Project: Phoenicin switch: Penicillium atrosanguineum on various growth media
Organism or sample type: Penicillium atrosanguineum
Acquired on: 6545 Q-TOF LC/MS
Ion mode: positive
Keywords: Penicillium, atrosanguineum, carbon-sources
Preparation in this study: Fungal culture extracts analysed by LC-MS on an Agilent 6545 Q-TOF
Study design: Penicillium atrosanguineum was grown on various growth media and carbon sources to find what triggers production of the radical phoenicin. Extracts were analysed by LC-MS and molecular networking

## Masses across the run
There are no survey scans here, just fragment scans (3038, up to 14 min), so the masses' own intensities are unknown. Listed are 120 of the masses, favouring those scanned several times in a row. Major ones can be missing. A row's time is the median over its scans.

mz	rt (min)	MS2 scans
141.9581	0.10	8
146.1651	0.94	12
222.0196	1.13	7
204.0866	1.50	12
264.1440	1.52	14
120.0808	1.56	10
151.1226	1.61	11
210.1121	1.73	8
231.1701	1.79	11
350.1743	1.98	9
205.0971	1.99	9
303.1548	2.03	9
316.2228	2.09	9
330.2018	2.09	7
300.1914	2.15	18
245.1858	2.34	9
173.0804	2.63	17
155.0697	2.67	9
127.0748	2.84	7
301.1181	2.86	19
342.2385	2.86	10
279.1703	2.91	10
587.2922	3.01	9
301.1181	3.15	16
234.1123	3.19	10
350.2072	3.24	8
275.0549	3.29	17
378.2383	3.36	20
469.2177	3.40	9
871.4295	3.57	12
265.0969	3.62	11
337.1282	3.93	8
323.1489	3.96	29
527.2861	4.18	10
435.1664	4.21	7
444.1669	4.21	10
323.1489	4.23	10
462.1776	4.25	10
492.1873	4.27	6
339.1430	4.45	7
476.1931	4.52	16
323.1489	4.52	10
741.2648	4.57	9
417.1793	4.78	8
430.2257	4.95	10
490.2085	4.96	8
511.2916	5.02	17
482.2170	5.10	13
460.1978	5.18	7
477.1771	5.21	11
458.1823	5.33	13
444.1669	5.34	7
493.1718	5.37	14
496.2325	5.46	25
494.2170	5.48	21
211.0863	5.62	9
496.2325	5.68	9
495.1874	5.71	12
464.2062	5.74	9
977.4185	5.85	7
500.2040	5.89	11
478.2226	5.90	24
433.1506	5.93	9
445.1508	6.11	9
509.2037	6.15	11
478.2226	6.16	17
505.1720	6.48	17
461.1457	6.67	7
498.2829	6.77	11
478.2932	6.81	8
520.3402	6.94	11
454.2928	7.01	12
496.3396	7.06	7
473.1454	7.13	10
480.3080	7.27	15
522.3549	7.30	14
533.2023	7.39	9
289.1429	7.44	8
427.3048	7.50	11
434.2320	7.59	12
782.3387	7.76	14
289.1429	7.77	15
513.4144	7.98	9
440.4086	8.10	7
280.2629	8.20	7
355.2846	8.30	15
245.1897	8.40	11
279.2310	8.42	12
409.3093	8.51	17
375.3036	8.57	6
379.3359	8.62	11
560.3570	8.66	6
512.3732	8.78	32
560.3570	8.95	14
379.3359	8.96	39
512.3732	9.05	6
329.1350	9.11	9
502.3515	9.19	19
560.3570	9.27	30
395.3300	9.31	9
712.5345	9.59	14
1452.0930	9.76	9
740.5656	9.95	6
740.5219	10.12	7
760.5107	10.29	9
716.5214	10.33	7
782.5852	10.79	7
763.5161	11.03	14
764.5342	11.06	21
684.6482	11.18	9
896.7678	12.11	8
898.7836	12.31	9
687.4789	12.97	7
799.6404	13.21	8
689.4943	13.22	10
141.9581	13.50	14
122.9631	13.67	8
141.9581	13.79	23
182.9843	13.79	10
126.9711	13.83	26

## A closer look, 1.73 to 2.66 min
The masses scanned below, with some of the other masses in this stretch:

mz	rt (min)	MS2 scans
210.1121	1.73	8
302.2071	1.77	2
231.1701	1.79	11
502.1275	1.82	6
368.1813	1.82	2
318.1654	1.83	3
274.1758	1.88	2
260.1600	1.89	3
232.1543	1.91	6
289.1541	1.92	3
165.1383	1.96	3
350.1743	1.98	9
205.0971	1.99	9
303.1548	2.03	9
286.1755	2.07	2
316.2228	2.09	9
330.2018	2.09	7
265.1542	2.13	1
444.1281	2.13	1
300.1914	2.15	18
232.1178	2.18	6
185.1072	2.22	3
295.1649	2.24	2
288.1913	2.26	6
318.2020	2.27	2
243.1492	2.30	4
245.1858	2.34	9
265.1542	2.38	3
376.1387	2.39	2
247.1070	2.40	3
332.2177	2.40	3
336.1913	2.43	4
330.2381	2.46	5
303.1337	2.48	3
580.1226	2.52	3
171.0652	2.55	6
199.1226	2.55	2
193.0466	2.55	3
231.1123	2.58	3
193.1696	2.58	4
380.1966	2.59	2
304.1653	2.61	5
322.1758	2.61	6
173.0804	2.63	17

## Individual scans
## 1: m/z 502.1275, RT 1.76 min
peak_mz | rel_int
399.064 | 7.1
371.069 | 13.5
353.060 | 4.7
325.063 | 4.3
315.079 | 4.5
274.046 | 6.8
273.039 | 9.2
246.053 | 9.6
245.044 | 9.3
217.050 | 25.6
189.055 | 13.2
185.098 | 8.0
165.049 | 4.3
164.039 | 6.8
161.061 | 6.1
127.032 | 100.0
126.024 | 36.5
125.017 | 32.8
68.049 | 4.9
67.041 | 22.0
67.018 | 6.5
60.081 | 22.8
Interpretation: Small ions: 67.018 C4H3O+, 60.081 C3H10N+. Formula: undetermined. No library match.

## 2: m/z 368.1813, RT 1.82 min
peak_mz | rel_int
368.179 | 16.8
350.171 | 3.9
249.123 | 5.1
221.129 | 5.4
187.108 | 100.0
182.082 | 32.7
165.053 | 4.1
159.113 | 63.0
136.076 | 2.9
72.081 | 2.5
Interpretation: Tentatively Ser-Val-Tyr, CC(C)C(NC(=O)C(N)CO)C(=O)NC(Cc1ccc(O)cc1)C(=O)O or a related isomer (C17H25N3O6, [M+H]+).
Possible structures for C17H25N3O6 [M+H]+ (probability):
Ser-Val-Tyr, CC(C)C(NC(=O)C(N)CO)C(=O)NC(Cc1ccc(O)cc1)C(=O)O, p=0.32
Val-Ser-Tyr, CC(C)C(N)C(=O)NC(CO)C(=O)NC(Cc1ccc(O)cc1)C(=O)O, p=0.09
something else, p=0.59
Peak formulas, by exact mass:
368.179: C17H26N3O6+ (precursor)
249.123: C13H17N2O3+
221.129: C12H17N2O2+
187.108: C8H15N2O3+
182.082: C9H12NO3+
159.113: C7H15N2O2+

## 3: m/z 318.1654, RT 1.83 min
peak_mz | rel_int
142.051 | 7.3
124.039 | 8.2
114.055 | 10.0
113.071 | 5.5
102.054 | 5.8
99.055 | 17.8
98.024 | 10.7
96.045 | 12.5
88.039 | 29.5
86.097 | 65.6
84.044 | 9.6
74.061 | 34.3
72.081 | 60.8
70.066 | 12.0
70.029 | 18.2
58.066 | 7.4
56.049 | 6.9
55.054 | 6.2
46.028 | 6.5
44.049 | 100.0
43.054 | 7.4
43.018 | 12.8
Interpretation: Likely formula C13H23N3O6 ([M+H]+, ion C13H24N3O6+). Likely class: Polypeptides. A better scan would help confirm this.
Possible structures for C13H23N3O6 [M+H]+ (probability):
Asp-Ala-Leu, CC(C)CC(NC(=O)C(C)NC(=O)C(N)CC(=O)O)C(=O)O, p=0.16
Asp-Ala-Ile, CCC(C)C(NC(=O)C(C)NC(=O)C(N)CC(=O)O)C(=O)O, p=0.10
something else, p=0.74
Peak formulas, by exact mass:
124.039: C6H6NO2+
114.055: C5H8NO2+
113.071: C5H9N2O+
102.054: C4H8NO2+
99.055: C4H7N2O+
98.024: C4H4NO2+
96.045: C5H6NO+
88.039: C3H6NO2+
86.097: C5H12N+
84.044: C4H6NO+
74.061: C3H8NO+
72.081: C4H10N+
70.066: C4H8N+
70.029: C3H4NO+
56.049: C3H6N+
55.054: C4H7+
46.028: CH4NO+
44.049: C2H6N+
43.054: C3H7+
43.018: C2H3O+

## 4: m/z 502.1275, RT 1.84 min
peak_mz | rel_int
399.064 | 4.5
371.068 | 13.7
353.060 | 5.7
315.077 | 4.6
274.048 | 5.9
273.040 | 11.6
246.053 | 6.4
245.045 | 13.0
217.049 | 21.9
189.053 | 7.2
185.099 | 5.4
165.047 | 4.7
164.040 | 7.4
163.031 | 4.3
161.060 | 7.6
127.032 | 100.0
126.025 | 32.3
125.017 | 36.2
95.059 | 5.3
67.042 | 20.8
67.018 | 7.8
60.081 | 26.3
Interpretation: Small ions: 67.018 C4H3O+, 60.081 C3H10N+. Formula: undetermined. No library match.

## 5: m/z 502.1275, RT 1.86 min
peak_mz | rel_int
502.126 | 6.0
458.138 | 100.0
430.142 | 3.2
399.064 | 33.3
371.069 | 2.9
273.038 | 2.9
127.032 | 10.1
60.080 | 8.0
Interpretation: Mass differences fit CO2 to 458.138. Small ions: 60.080 C3H10N+. Formula: undetermined. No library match.

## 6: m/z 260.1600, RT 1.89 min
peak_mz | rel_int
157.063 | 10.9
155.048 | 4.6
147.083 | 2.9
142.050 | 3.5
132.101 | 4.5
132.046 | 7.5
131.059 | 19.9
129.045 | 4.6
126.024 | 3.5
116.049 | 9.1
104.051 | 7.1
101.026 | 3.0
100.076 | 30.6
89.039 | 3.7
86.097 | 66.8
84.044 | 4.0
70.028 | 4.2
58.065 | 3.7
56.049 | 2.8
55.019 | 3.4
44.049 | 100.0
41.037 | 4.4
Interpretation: Likely formula C11H21N3O4 ([M+H]+, ion C11H22N3O4+). Likely class: Carboxylic acids and derivatives.
Peak formulas, by exact mass:
132.101: C6H14NO2+
131.059: C8H7N2+
129.045: C8H5N2+
116.049: C8H6N+
100.076: C5H10NO+
86.097: C5H12N+
84.044: C4H6NO+
70.028: C3H4NO+
44.049: C2H6N+

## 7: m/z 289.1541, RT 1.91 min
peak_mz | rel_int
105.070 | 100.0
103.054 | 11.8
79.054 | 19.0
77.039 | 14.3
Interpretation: Likely formula C16H20N2O3 ([M+H]+, ion C16H21N2O3+).
Peak formulas, by exact mass:
105.070: C8H9+
103.054: C8H7+
79.054: C6H7+
77.039: C6H5+

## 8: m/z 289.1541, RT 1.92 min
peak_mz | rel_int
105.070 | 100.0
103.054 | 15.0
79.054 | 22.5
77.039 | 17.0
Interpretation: Likely formula C16H20N2O3 ([M+H]+, ion C16H21N2O3+).
Peak formulas, by exact mass:
105.070: C8H9+
103.054: C8H7+
79.054: C6H7+
77.039: C6H5+

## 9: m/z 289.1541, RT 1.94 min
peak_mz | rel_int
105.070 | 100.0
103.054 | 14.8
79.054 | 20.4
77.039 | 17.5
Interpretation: Likely formula C16H20N2O3 ([M+H]+, ion C16H21N2O3+).
Peak formulas, by exact mass:
105.070: C8H9+
103.054: C8H7+
79.054: C6H7+
77.039: C6H5+

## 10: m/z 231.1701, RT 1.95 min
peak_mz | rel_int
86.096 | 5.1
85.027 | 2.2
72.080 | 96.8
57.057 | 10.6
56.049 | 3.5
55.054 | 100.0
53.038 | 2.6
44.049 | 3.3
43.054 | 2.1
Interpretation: Tentatively Valylleucine, CC(C)CC(NC(=O)C(N)C(C)C)C(=O)O or a related isomer (C11H22N2O3, [M+H]+). Likely class: Carboxylic acids and derivatives.
Peak formulas, by exact mass:
86.096: C5H12N+
72.080: C4H10N+
55.054: C4H7+

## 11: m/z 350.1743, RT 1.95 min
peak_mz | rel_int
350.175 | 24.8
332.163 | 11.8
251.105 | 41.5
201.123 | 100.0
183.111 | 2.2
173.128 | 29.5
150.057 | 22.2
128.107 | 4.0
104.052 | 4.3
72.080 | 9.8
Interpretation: Tentatively Val-Thr-Met, CSCCC(NC(=O)C(NC(=O)C(N)C(C)C)C(C)O)C(=O)O or a related isomer (C14H27N3O5S, [M+H]+).
Possible structures for C14H27N3O5S [M+H]+ (probability):
Val-Thr-Met, CSCCC(NC(=O)C(NC(=O)C(N)C(C)C)C(C)O)C(=O)O, p=0.35
something else, p=0.65
Peak formulas, by exact mass:
350.175: C14H28N3O5S+ (precursor)
332.163: C14H26N3O4S+
251.105: C9H19N2O4S+
201.123: C9H17N2O3+
173.128: C8H17N2O2+
150.057: C5H12NO2S+
104.052: C4H10NS+
72.080: C4H10N+

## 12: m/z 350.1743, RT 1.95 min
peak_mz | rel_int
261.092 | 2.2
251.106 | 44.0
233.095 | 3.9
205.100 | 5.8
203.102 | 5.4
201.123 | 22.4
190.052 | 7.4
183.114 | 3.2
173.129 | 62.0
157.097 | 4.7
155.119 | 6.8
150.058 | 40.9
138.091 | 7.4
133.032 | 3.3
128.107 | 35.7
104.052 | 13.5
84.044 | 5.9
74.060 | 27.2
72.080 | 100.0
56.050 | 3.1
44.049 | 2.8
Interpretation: Tentatively Val-Thr-Met, CSCCC(NC(=O)C(NC(=O)C(N)C(C)C)C(C)O)C(=O)O or a related isomer (C14H27N3O5S, [M+H]+). Likely class: Polypeptides.
Possible structures for C14H27N3O5S [M+H]+ (probability):
Val-Thr-Met, CSCCC(NC(=O)C(NC(=O)C(N)C(C)C)C(C)O)C(=O)O, p=0.36
something else, p=0.64
Peak formulas, by exact mass:
251.106: C9H19N2O4S+
205.100: C8H17N2O2S+
203.102: C8H15N2O4+
201.123: C9H17N2O3+
173.129: C8H17N2O2+
157.097: C7H13N2O2+
155.119: C8H15N2O+
150.058: C5H12NO2S+
138.091: C8H12NO+
128.107: C7H14NO+
104.052: C4H10NS+
84.044: C4H6NO+
74.060: C3H8NO+
72.080: C4H10N+

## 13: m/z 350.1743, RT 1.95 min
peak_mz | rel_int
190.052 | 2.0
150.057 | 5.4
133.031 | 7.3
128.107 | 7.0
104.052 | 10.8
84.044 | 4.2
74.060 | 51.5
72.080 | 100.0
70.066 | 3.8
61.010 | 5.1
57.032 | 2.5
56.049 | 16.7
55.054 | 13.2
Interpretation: Tentatively Val-Thr-Met, CSCCC(NC(=O)C(NC(=O)C(N)C(C)C)C(C)O)C(=O)O or a related isomer (C14H27N3O5S, [M+H]+).
Possible structures for C14H27N3O5S [M+H]+ (probability):
Val-Thr-Met, CSCCC(NC(=O)C(NC(=O)C(N)C(C)C)C(C)O)C(=O)O, p=0.38
something else, p=0.62
Peak formulas, by exact mass:
133.031: C5H9O2S+
128.107: C7H14NO+
104.052: C4H10NS+
84.044: C4H6NO+
74.060: C3H8NO+
72.080: C4H10N+
61.010: C2H5S+
56.049: C3H6N+
55.054: C4H7+

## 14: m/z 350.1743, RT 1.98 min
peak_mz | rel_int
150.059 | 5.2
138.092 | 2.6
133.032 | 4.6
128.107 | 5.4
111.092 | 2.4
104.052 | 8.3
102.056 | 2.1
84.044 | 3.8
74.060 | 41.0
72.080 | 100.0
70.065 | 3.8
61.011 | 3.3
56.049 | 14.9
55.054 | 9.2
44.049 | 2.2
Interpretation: Tentatively Val-Thr-Met, CSCCC(NC(=O)C(NC(=O)C(N)C(C)C)C(C)O)C(=O)O or a related isomer (C14H27N3O5S, [M+H]+). Likely class: Polypeptides.
Possible structures for C14H27N3O5S [M+H]+ (probability):
Val-Thr-Met, CSCCC(NC(=O)C(NC(=O)C(N)C(C)C)C(C)O)C(=O)O, p=0.38
something else, p=0.62
Peak formulas, by exact mass:
150.059: C5H12NO2S+
133.032: C5H9O2S+
128.107: C7H14NO+
104.052: C4H10NS+
74.060: C3H8NO+
72.080: C4H10N+
56.049: C3H6N+
55.054: C4H7+

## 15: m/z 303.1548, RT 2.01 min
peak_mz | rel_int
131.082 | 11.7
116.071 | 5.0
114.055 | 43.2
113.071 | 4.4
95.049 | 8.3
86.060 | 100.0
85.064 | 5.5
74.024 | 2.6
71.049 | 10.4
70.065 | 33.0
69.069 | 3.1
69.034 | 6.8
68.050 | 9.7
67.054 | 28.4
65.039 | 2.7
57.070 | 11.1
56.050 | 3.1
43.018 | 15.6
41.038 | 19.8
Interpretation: Tentatively CC(=O)NC(CCCN(O)C(=O)C=C(C)CCO)C(=O)O (C13H22N2O6, [M+H]+).
Possible structures for C13H22N2O6 [M+H]+ (probability):
CC(=O)NC(CCCN(O)C(=O)C=C(C)CCO)C(=O)O, p=0.54
something else, p=0.46
Peak formulas, by exact mass:
131.082: C5H11N2O2+
116.071: C5H10NO2+
114.055: C5H8NO2+
113.071: C5H9N2O+
95.049: C6H7O+
86.060: C4H8NO+
85.064: C5H9O+
71.049: C4H7O+
70.065: C4H8N+
69.034: C4H5O+
68.050: C4H6N+
67.054: C5H7+
57.070: C4H9+
43.018: C2H3O+
41.038: C3H5+

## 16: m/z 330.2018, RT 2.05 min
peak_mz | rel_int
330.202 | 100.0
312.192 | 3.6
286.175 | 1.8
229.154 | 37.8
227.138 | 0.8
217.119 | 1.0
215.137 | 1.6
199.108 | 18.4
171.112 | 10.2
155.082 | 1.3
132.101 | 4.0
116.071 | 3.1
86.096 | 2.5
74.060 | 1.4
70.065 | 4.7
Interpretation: Tentatively Thr-Pro-Ile, CCC(C)C(NC(=O)C1CCCN1C(=O)C(N)C(C)O)C(=O)O or a related isomer (C15H27N3O5, [M+H]+).
Possible structures for C15H27N3O5 [M+H]+ (probability):
Thr-Pro-Ile, CCC(C)C(NC(=O)C1CCCN1C(=O)C(N)C(C)O)C(=O)O, p=0.42
Thr-Pro-Leu, CC(C)CC(NC(=O)C1CCCN1C(=O)C(N)C(C)O)C(=O)O, p=0.17
something else, p=0.41
Peak formulas, by exact mass:
330.202: C15H28N3O5+ (precursor)
312.192: C15H26N3O4+
286.175: C13H24N3O4+
229.154: C11H21N2O3+
199.108: C9H15N2O3+
171.112: C8H15N2O2+
132.101: C6H14NO2+
116.071: C5H10NO2+
86.096: C5H12N+
70.065: C4H8N+

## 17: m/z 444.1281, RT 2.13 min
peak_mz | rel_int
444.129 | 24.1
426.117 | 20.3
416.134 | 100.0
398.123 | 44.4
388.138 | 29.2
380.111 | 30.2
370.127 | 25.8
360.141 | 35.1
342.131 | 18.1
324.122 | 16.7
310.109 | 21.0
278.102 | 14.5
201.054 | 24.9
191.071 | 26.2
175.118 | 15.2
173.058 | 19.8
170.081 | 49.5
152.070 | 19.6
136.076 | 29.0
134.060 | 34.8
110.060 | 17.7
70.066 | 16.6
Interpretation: Tentative composition C22H22NO9+.
Peak formulas, by exact mass:
444.129: C22H22NO9+ (precursor)
416.134: C21H22NO8+
398.123: C21H20NO7+
388.138: C20H22NO7+
380.111: C18H20O9+•
324.122: C19H18NO4+
278.102: C14H16NO5+
201.054: C12H9O3+
170.081: C8H12NO3+
152.070: C8H10NO2+
136.076: C8H10NO+
134.060: C8H8NO+
110.060: C6H8NO+
70.066: C4H8N+

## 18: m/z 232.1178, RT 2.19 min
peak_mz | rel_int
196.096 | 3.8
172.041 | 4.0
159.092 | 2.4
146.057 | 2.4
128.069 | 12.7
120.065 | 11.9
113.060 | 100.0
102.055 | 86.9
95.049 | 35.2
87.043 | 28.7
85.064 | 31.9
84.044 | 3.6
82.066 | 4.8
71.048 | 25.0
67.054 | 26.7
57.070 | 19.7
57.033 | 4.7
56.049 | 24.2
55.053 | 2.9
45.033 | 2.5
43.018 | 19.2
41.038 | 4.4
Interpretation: Likely formula C10H17NO5 ([M+H]+, ion C10H18NO5+).
Possible structures for C10H17NO5 [M+H]+ (probability):
CC(=CC(=O)N(O)CCCC(=O)O)CCO (in silico), p=0.18
something else, p=0.82
Peak formulas, by exact mass:
120.065: C4H10NO3+
113.060: C6H9O2+
102.055: C4H8NO2+
95.049: C6H7O+
87.043: C4H7O2+
85.064: C5H9O+
82.066: C5H8N+
71.048: C4H7O+
67.054: C5H7+
57.070: C4H9+
57.033: C3H5O+
56.049: C3H6N+
43.018: C2H3O+
41.038: C3H5+

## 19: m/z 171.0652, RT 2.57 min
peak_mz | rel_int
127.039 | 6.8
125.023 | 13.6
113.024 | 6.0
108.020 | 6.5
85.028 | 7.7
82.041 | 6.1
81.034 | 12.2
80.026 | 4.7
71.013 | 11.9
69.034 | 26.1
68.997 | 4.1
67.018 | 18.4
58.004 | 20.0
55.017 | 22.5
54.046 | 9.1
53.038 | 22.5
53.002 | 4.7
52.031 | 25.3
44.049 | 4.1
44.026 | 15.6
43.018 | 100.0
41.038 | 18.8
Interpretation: Likely formula C8H10O4 ([M+H]+, ion C8H11O4+).
Possible structures for C8H10O4 [M+H]+ (probability):
2,3-dimethoxy-6-methylpyran-4-one, COc1oc(C)cc(=O)c1OC, p=0.23
COc1c(CO)oc(C)cc1=O (in silico), p=0.04
something else, p=0.73
Peak formulas, by exact mass:
127.039: C6H7O3+
125.023: C6H5O3+
113.024: C5H5O3+
85.028: C4H5O2+
81.034: C5H5O+
71.013: C3H3O2+
69.034: C4H5O+
68.997: C3HO2+
67.018: C4H3O+
55.017: C3H3O+
53.038: C4H5+
53.002: C3HO+
43.018: C2H3O+
41.038: C3H5+

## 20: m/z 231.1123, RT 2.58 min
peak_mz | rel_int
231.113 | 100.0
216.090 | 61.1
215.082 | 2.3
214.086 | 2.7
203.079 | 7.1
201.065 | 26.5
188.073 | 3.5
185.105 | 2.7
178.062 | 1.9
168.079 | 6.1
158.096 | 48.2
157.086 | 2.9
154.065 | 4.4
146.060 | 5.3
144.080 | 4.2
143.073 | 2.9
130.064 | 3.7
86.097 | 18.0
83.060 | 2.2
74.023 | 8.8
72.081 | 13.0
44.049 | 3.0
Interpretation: Likely formula C13H14N2O2 ([M+H]+, ion C13H15N2O2+).
Peak formulas, by exact mass:
231.113: C13H15N2O2+ (precursor)
216.090: C12H12N2O2+•
214.086: C13H12NO2+
201.065: C11H9N2O2+
158.096: C11H12N+
154.065: C11H8N+
146.060: C9H8NO+
144.080: C10H10N+
130.064: C9H8N+
74.023: C2H4NO2+
72.081: C4H10N+
44.049: C2H6N+

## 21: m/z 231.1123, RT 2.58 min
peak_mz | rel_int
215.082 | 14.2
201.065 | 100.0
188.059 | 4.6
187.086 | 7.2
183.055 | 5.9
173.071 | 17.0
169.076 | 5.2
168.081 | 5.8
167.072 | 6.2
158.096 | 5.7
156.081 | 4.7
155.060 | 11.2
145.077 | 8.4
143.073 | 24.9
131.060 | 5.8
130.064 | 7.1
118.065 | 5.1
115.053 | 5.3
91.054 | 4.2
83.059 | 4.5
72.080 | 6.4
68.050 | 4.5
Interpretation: Likely formula C13H14N2O2 ([M+H]+, ion C13H15N2O2+).
Peak formulas, by exact mass:
215.082: C12H11N2O2+
201.065: C11H9N2O2+
187.086: C11H11N2O+
183.055: C11H7N2O+
173.071: C10H9N2O+
169.076: C11H9N2+
168.081: C12H10N+
158.096: C11H12N+
156.081: C11H10N+
155.060: C10H7N2+
143.073: C10H9N+•
131.060: C8H7N2+
130.064: C9H8N+
118.065: C8H8N+
115.053: C9H7+
91.054: C7H7+
83.059: C4H7N2+
68.050: C4H6N+

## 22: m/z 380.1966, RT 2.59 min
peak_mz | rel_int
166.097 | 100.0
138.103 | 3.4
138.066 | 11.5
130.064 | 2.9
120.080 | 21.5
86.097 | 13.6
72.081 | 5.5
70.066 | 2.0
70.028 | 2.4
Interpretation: Ion C22H26N3O3+; neutral C22H25N3O3, RDBE 12; structure open.
Peak formulas, by exact mass:
166.097: C8H12N3O+
138.066: C6H8N3O+
120.080: C8H10N+
86.097: C5H12N+
72.081: C4H10N+

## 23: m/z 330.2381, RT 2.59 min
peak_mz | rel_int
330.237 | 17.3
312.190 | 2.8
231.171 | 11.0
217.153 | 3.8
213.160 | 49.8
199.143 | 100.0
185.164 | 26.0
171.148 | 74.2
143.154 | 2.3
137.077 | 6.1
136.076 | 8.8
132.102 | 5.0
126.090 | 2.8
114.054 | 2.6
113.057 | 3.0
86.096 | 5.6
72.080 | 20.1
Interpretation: Likely formula C16H31N3O4 ([M+H]+, ion C16H32N3O4+).
Possible structures for C16H31N3O4 [M+H]+ (probability):
Val-Val-Ile, CCC(C)C(NC(=O)C(NC(=O)C(N)C(C)C)C(C)C)C(=O)O, p=0.25
Val-Val-Leu, CC(C)CC(NC(=O)C(NC(=O)C(N)C(C)C)C(C)C)C(=O)O, p=0.16
something else, p=0.59
Peak formulas, by exact mass:
330.237: C16H32N3O4+ (precursor)
231.171: C11H23N2O3+
213.160: C11H21N2O2+
199.143: C10H19N2O2+
185.164: C10H21N2O+
171.148: C9H19N2O+
136.076: C8H10NO+
132.102: C6H14NO2+
86.096: C5H12N+
72.080: C4H10N+

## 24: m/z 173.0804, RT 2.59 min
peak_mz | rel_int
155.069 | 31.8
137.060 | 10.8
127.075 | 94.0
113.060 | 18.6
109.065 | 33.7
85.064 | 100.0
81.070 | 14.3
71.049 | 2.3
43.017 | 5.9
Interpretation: Composition C8H13O4+; not identified further.
Peak formulas, by exact mass:
155.069: C8H11O3+
137.060: C8H9O2+
127.075: C7H11O2+
113.060: C6H9O2+
109.065: C7H9O+
85.064: C5H9O+
81.070: C6H9+
43.017: C2H3O+

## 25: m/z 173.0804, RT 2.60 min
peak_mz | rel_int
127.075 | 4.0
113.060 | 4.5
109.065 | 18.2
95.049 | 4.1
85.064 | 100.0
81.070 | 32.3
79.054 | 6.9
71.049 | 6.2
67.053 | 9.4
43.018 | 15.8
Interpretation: Likely formula C8H12O4 ([M+H]+, ion C8H13O4+).
Peak formulas, by exact mass:
113.060: C6H9O2+
109.065: C7H9O+
95.049: C6H7O+
85.064: C5H9O+
81.070: C6H9+
79.054: C6H7+
71.049: C4H7O+
67.053: C5H7+
43.018: C2H3O+

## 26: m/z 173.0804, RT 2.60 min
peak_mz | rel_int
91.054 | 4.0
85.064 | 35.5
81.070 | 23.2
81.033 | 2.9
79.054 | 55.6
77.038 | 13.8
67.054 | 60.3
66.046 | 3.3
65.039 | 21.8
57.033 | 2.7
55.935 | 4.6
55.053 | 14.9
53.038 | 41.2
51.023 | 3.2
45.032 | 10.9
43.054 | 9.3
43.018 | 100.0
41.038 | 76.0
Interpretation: Likely formula C8H12O4 ([M+H]+, ion C8H13O4+).
Peak formulas, by exact mass:
91.054: C7H7+
85.064: C5H9O+
81.070: C6H9+
79.054: C6H7+
77.038: C6H5+
67.054: C5H7+
65.039: C5H5+
55.053: C4H7+
53.038: C4H5+
43.054: C3H7+
43.018: C2H3O+
41.038: C3H5+

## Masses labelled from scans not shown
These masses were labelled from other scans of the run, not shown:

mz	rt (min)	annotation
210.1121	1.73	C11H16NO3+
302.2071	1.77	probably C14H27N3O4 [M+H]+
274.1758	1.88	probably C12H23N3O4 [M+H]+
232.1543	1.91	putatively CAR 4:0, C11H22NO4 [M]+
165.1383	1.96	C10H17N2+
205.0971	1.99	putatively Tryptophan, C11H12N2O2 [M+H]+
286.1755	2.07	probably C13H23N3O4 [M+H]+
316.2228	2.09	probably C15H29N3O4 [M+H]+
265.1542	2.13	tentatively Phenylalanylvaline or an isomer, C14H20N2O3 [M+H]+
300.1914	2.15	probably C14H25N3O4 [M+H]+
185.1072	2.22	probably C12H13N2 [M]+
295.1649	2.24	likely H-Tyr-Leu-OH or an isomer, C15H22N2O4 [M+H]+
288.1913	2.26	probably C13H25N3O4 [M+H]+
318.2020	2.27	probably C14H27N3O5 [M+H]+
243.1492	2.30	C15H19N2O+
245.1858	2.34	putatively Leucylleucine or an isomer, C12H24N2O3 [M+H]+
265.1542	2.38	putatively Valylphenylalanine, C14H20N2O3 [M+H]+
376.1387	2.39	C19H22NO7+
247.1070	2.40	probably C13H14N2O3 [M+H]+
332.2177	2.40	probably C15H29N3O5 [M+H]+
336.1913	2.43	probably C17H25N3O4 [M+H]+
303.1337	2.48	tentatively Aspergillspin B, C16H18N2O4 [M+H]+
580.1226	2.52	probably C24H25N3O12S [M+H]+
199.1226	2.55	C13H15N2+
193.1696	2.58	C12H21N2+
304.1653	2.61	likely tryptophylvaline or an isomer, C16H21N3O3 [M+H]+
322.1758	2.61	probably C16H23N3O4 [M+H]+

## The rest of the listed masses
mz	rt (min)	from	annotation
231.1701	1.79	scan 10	tentatively Valylleucine or an isomer, C11H22N2O3 [M+H]+
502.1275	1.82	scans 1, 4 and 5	unassigned
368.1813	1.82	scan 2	tentatively Ser-Val-Tyr or an isomer, C17H25N3O6 [M+H]+
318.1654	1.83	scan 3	probably C13H23N3O6 [M+H]+
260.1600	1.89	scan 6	probably C11H21N3O4 [M+H]+
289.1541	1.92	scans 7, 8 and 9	probably C16H20N2O3 [M+H]+
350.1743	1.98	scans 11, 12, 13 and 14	tentatively Val-Thr-Met or an isomer, C14H27N3O5S [M+H]+
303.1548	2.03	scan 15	tentatively CC(=O)NC(CCCN(O)C(=O)C=C(C)CCO)C(=O)O, C13H22N2O6 [M+H]+
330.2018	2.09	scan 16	tentatively Thr-Pro-Ile or an isomer, C15H27N3O5 [M+H]+
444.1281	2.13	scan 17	tentatively C22H22NO9+
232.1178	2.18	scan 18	probably C10H17NO5 [M+H]+
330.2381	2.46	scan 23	probably C16H31N3O4 [M+H]+
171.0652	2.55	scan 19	probably C8H10O4 [M+H]+
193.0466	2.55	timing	probably [M+Na]+ of the molecule that gives 171.0652 (C8H10O4)
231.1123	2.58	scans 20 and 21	probably C13H14N2O2 [M+H]+
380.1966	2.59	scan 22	C22H26N3O3+
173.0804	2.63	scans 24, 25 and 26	probably C8H12O4 [M+H]+

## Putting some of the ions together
- At 2.55 min, 2 masses probably come from one molecule, C8H10O4: 171.0652 [M+H]+ and 193.0466 [M+Na]+.